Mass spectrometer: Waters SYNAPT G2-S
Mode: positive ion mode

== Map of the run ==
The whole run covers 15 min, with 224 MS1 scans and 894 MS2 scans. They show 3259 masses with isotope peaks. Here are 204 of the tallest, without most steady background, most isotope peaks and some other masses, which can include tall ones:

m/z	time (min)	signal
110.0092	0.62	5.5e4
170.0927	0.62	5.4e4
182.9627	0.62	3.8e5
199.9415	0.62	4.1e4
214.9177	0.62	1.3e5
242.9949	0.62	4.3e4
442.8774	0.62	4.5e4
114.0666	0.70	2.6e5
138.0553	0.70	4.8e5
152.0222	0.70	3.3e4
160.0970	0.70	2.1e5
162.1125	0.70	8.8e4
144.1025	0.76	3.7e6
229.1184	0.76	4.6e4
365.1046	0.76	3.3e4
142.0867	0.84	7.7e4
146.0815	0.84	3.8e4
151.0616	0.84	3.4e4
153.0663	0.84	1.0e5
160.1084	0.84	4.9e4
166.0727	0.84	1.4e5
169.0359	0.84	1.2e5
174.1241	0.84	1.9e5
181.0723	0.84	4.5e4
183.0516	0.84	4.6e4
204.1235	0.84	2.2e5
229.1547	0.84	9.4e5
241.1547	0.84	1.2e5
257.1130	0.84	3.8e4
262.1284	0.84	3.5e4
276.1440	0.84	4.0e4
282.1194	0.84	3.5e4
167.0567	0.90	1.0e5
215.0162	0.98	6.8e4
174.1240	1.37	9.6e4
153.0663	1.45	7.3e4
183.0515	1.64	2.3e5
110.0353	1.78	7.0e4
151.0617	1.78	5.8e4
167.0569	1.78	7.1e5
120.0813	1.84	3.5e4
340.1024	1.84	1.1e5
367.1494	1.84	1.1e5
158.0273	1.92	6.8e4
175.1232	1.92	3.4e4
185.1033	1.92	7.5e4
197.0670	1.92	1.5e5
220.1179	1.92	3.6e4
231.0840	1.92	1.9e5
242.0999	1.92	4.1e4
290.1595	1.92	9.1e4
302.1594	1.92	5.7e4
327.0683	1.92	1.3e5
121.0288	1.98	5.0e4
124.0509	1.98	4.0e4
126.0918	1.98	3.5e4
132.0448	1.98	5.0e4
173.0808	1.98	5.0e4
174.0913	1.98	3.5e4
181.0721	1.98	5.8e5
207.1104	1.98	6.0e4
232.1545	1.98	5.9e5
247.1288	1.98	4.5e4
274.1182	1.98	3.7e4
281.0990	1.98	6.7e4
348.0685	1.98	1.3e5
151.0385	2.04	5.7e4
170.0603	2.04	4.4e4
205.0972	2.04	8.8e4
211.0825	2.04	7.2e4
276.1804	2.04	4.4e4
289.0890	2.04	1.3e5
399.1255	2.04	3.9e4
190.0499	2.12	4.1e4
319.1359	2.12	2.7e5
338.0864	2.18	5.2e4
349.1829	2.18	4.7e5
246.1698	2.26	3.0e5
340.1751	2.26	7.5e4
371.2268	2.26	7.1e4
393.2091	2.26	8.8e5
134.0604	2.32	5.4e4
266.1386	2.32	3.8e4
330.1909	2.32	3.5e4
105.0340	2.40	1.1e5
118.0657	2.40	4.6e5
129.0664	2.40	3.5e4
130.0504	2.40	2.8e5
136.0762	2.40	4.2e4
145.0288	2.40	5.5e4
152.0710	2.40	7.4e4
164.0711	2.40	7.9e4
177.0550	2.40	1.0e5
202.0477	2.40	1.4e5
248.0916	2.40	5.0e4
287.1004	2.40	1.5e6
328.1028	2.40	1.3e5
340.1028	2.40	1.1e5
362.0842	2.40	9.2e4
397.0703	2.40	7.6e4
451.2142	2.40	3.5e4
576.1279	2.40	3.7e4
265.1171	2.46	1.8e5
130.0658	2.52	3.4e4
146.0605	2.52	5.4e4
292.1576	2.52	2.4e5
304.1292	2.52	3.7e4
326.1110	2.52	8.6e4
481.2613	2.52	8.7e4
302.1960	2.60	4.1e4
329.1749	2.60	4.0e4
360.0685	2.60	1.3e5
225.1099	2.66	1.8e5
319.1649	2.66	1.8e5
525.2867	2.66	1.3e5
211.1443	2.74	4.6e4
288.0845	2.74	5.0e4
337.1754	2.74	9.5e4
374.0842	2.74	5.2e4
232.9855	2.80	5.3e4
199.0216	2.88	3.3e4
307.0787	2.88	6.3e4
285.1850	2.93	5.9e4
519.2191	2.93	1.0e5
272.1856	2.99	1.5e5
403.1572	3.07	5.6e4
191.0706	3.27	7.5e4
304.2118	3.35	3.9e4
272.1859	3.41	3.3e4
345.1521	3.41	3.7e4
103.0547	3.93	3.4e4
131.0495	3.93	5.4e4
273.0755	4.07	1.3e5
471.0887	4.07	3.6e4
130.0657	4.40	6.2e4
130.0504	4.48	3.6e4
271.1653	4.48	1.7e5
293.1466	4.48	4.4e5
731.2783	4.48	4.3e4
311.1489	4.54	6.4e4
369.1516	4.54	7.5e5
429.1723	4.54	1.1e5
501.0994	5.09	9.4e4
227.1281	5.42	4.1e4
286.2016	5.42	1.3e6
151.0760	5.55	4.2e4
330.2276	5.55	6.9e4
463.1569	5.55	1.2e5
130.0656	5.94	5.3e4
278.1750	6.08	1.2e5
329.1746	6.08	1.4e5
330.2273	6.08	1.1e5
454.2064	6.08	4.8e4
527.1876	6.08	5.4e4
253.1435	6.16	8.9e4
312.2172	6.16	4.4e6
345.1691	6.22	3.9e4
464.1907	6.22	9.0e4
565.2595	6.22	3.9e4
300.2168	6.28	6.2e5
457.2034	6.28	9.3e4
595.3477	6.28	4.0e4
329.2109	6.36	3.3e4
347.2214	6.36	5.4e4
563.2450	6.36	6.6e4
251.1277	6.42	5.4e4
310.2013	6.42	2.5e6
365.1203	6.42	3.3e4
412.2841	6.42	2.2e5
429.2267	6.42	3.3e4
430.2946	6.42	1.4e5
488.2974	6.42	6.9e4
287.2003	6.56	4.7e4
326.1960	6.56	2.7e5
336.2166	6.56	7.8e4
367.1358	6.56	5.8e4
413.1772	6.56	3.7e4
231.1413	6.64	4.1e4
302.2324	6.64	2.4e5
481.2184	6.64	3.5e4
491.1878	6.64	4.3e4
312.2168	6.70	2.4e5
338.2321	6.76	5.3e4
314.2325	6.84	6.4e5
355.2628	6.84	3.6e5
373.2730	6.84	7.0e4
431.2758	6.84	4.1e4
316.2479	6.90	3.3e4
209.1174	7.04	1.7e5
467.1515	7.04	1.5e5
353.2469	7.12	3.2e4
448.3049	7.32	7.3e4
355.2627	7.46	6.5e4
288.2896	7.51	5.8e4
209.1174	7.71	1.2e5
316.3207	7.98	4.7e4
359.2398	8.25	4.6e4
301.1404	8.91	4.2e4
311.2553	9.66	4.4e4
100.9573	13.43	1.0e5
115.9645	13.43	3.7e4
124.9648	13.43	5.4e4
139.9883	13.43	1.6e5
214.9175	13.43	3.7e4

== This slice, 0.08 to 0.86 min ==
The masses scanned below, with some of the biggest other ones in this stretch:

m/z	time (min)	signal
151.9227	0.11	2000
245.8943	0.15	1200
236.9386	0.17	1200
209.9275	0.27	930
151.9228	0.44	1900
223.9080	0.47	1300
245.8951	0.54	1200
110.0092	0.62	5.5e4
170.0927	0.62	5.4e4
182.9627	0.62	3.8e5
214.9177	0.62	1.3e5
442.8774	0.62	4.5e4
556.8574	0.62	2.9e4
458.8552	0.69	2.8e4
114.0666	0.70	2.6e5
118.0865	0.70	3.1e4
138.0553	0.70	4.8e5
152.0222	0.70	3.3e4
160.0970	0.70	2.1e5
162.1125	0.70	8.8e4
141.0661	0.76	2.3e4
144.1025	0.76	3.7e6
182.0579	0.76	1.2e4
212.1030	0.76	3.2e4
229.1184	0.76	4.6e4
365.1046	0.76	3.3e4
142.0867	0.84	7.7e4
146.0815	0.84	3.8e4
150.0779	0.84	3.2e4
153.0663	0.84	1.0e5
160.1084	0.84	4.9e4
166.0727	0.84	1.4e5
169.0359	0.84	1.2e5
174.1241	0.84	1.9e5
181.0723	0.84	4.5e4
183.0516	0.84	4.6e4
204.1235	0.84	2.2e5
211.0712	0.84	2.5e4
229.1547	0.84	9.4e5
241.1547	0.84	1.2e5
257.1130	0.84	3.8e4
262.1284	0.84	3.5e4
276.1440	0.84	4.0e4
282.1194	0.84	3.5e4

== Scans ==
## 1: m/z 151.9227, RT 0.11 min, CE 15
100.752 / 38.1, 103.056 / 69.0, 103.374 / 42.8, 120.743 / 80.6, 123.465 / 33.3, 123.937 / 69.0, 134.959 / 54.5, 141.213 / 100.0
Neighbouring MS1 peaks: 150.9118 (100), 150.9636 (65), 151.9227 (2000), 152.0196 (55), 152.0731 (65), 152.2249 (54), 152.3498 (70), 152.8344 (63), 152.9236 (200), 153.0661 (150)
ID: Likely inorganic or metal-containing ion. A better scan would help confirm this.

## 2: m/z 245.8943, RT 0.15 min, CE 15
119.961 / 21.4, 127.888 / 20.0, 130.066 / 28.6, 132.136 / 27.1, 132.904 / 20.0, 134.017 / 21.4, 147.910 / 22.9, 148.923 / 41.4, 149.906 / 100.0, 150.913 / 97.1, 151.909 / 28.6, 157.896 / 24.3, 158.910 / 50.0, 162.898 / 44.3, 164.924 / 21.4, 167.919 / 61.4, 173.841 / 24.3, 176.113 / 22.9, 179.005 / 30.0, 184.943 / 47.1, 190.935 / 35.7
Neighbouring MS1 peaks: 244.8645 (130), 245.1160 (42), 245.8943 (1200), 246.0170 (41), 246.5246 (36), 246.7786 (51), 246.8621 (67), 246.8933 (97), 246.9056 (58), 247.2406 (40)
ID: Likely inorganic or metal-containing ion. A better scan would help confirm this.

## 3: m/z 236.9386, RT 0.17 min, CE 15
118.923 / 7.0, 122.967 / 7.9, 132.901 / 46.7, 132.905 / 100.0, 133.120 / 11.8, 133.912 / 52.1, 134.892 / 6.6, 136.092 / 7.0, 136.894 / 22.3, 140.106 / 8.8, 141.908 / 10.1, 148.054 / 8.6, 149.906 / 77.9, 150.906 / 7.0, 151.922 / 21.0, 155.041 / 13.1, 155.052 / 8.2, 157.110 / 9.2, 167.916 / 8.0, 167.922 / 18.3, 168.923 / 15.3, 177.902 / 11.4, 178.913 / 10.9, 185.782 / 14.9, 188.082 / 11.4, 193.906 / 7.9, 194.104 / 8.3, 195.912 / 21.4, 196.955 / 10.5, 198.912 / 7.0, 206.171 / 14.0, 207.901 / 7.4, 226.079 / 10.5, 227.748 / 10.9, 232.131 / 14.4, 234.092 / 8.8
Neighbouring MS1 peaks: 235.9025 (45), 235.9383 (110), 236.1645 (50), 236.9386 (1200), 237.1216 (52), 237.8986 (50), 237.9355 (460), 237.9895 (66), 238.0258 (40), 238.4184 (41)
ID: Likely inorganic or metal-containing ion. A better scan would help confirm this.

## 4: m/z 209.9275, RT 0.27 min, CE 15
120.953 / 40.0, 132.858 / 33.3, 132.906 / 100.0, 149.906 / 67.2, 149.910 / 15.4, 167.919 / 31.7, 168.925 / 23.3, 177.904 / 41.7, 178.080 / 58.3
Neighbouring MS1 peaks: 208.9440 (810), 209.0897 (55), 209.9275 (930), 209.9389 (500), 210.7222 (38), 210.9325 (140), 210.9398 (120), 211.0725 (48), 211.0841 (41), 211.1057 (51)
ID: Likely inorganic or metal-containing ion. A better scan would help confirm this.

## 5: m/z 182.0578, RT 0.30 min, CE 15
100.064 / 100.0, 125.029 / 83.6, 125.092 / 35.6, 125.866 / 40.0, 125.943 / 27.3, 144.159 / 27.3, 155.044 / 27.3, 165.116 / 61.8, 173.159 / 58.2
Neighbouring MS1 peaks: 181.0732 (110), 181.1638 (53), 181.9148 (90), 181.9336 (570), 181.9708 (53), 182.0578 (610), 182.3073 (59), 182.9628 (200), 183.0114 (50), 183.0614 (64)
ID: Best ion formula, uncertain: C7H13KNO2+. This ion alone may not settle the call. Much of the strong signal is not assigned to this ion. The spectrum may be mixed.

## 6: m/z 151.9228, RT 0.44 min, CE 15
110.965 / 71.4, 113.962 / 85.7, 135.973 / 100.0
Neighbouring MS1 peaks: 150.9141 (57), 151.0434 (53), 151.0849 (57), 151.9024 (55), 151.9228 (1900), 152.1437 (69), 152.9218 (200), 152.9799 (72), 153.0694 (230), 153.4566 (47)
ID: Likely inorganic or metal-containing ion. A better scan would help confirm this.

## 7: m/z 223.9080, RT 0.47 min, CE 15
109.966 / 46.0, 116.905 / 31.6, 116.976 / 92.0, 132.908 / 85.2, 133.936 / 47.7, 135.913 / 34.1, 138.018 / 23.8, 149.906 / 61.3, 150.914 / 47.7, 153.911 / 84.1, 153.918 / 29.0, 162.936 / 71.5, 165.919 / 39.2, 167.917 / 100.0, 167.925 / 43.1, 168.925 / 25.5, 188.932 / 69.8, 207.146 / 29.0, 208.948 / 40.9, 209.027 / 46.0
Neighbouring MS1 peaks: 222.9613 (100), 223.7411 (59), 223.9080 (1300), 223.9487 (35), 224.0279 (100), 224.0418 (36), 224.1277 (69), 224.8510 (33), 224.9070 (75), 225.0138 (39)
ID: Likely inorganic or metal-containing ion. A better scan would help confirm this.

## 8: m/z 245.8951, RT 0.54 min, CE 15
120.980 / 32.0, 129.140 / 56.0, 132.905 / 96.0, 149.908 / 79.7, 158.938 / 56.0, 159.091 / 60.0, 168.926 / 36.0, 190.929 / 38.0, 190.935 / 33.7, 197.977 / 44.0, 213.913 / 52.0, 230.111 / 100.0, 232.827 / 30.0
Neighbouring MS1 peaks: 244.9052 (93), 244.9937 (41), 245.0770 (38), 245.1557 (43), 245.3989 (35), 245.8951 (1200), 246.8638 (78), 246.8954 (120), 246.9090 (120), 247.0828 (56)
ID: Likely inorganic or metal-containing ion. A better scan would help confirm this.

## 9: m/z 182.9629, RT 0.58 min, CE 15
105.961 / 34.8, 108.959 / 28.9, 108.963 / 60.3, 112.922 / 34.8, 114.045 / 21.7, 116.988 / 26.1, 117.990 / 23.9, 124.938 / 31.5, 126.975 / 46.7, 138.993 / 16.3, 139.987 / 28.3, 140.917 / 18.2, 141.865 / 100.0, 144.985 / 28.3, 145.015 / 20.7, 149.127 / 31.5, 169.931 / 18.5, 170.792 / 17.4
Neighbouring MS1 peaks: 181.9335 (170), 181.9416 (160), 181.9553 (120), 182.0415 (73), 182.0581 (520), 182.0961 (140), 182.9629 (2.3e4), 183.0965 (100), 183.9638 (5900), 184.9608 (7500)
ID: Mass differences fit C3H6 to 140.917, C2H2O3 to 108.963. No confident formula. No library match.

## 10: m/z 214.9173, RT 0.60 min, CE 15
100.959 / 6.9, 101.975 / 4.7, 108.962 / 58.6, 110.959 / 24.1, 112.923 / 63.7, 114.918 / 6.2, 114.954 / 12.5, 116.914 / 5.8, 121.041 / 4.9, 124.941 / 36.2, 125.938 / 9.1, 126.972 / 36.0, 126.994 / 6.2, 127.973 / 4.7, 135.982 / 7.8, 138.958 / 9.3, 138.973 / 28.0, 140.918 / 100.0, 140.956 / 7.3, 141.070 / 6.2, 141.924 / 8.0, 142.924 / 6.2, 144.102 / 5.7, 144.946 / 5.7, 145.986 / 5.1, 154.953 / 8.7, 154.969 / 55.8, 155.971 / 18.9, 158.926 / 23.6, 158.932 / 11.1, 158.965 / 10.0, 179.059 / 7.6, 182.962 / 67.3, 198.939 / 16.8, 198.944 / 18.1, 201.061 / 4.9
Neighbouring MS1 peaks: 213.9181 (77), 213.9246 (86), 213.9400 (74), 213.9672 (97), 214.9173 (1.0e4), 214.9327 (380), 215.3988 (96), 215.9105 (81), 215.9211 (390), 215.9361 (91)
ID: Likely inorganic or metal-containing ion.

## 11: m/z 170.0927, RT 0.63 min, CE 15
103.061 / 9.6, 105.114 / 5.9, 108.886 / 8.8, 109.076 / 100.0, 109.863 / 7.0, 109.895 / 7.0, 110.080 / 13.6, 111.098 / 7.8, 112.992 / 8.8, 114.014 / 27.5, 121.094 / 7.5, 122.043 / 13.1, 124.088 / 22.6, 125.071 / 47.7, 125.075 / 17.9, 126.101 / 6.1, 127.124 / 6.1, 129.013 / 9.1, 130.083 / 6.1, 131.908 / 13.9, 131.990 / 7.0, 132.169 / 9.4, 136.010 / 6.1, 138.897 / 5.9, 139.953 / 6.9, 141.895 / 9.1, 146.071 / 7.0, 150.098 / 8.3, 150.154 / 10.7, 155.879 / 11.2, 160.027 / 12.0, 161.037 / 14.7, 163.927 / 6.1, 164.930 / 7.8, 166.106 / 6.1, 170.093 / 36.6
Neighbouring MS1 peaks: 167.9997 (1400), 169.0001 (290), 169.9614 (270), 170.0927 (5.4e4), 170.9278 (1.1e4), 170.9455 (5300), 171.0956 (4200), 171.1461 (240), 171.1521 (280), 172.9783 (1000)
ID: Likely formula C7H11N3O2 ([M+H]+, ion C7H12N3O2+).
Peak formulas, by exact mass:
- 170.093 precursor
- 125.071 C6H9N2O+ (CH3NO lost)
- 124.088 C6H10N3+ (CH2O2 lost)
- 109.076 C6H9N2+ (CH3NO2 lost)
Structure candidates for C7H11N3O2 [M+H]+, most likely first:
- Ipronidazole, CC(C)c1ncc([N+](=O)[O-])n1C, p=34%
- 1-Methyl-L-histidine, Cn1cnc(CC(N)C(=O)O)c1, p=9%
- 3-methylhistidine, Cn1cncc1CC(N)C(=O)O, p=4%
- other, p=53%

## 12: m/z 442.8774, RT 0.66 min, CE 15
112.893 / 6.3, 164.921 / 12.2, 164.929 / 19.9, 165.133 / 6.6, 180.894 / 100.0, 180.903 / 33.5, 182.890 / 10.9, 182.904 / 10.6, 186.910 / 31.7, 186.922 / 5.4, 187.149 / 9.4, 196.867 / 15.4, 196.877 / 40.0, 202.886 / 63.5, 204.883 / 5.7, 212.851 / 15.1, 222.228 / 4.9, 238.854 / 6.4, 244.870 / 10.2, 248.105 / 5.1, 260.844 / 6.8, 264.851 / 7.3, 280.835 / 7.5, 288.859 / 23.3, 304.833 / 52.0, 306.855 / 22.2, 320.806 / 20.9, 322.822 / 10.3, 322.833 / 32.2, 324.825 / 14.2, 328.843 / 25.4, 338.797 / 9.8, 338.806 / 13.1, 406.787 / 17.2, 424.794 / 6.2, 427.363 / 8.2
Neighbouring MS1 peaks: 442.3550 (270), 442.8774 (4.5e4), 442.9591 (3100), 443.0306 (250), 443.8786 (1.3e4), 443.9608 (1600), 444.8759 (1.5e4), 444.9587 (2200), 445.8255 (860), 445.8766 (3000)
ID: Likely inorganic or metal-containing ion.

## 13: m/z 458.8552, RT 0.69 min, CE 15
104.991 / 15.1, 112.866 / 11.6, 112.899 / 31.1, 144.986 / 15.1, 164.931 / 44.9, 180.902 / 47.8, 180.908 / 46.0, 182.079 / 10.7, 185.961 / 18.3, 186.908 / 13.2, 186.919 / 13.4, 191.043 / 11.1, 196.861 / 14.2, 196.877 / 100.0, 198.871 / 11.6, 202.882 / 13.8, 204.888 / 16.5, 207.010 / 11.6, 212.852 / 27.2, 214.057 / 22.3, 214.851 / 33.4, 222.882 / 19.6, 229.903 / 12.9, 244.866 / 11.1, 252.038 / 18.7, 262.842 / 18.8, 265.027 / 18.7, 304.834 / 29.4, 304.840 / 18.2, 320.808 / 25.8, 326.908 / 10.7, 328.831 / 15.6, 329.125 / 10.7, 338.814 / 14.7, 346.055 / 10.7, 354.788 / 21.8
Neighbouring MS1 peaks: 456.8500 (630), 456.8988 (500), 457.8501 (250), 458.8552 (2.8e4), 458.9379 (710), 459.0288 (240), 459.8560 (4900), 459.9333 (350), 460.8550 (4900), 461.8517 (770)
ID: Likely inorganic or metal-containing ion. A better scan would help confirm this.

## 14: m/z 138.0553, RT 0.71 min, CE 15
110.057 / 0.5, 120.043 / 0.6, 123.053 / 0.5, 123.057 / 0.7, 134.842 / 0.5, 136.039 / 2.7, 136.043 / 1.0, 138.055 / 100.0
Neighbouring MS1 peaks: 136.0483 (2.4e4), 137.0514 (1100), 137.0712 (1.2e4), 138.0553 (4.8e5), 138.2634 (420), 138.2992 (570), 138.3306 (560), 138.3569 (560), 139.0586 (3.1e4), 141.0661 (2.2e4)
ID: Ion formula C7H8NO2+; adduct and structure open. A better scan would help confirm this.

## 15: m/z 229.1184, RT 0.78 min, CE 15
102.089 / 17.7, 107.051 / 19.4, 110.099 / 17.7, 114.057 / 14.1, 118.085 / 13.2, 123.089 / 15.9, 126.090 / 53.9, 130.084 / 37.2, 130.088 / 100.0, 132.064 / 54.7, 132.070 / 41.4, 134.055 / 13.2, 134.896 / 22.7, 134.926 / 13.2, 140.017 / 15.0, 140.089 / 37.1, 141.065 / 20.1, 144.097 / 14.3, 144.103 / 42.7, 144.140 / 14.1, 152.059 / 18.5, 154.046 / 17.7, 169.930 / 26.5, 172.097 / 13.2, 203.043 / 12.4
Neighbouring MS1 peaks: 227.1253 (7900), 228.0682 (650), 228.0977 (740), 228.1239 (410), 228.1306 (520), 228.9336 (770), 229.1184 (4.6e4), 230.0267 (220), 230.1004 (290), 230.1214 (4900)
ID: Best ion formula, uncertain: C10H17N2O4+. A better scan would help confirm this. Much of the strong signal is not assigned to this ion.

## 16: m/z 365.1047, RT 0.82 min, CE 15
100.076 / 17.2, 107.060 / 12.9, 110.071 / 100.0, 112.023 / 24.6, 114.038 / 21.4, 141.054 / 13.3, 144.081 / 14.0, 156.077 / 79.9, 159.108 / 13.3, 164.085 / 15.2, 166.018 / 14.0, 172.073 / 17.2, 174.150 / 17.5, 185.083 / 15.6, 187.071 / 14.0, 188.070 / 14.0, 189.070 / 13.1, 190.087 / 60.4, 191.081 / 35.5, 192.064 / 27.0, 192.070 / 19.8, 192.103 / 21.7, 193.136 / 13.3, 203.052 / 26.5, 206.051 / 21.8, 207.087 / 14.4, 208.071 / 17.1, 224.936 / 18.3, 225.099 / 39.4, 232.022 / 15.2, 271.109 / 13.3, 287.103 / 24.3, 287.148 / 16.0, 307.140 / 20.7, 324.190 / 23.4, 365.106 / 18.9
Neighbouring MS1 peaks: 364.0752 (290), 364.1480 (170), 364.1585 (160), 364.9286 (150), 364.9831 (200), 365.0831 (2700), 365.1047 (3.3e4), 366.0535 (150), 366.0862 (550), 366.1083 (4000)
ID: Best ion formula, uncertain: C12H22NaO11+. The call may need more than this one scan. Much of the strong signal is not assigned to this ion.

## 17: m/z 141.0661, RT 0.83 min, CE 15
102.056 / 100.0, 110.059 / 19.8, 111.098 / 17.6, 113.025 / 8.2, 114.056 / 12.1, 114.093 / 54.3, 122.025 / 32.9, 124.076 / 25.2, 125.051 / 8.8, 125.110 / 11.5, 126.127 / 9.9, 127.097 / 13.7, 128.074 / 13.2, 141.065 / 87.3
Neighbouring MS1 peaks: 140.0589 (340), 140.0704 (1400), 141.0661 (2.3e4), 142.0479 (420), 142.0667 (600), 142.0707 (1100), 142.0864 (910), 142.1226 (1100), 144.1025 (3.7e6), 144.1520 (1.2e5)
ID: Ion formula C6H9N2O2+; adduct and structure open. A better scan would help confirm this.

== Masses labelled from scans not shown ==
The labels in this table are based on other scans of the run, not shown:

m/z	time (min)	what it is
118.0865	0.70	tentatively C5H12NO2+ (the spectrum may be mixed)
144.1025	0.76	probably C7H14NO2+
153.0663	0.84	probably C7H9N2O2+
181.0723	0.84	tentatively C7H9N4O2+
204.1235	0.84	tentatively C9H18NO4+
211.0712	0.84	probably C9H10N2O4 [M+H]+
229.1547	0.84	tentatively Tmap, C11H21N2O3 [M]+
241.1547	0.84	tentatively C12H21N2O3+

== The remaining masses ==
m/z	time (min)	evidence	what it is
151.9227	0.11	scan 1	probably an inorganic or metal-containing ion
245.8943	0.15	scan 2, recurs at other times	probably an inorganic or metal-containing ion (perhaps background, or a peak's tail)
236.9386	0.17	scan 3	probably an inorganic or metal-containing ion
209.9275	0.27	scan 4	probably an inorganic or metal-containing ion
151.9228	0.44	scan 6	probably an inorganic or metal-containing ion
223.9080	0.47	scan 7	probably an inorganic or metal-containing ion
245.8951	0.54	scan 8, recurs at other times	probably an inorganic or metal-containing ion (perhaps background, or a peak's tail)
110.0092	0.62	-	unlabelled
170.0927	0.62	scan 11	probably C7H11N3O2 [M+H]+
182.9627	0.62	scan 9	unlabelled
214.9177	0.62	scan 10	probably an inorganic or metal-containing ion
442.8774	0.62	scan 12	probably an inorganic or metal-containing ion
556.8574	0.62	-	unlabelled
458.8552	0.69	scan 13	probably an inorganic or metal-containing ion
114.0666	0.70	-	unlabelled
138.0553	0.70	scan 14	probably C7H8NO2+
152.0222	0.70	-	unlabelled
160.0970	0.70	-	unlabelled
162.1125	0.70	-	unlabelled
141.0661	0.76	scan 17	probably C6H9N2O2+
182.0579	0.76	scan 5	tentatively C7H13KNO2+ (the spectrum may be mixed)
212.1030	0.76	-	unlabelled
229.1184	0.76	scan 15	tentatively C10H17N2O4+ (the spectrum may be mixed)
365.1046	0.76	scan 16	tentatively C12H22NaO11+ (the spectrum may be mixed)
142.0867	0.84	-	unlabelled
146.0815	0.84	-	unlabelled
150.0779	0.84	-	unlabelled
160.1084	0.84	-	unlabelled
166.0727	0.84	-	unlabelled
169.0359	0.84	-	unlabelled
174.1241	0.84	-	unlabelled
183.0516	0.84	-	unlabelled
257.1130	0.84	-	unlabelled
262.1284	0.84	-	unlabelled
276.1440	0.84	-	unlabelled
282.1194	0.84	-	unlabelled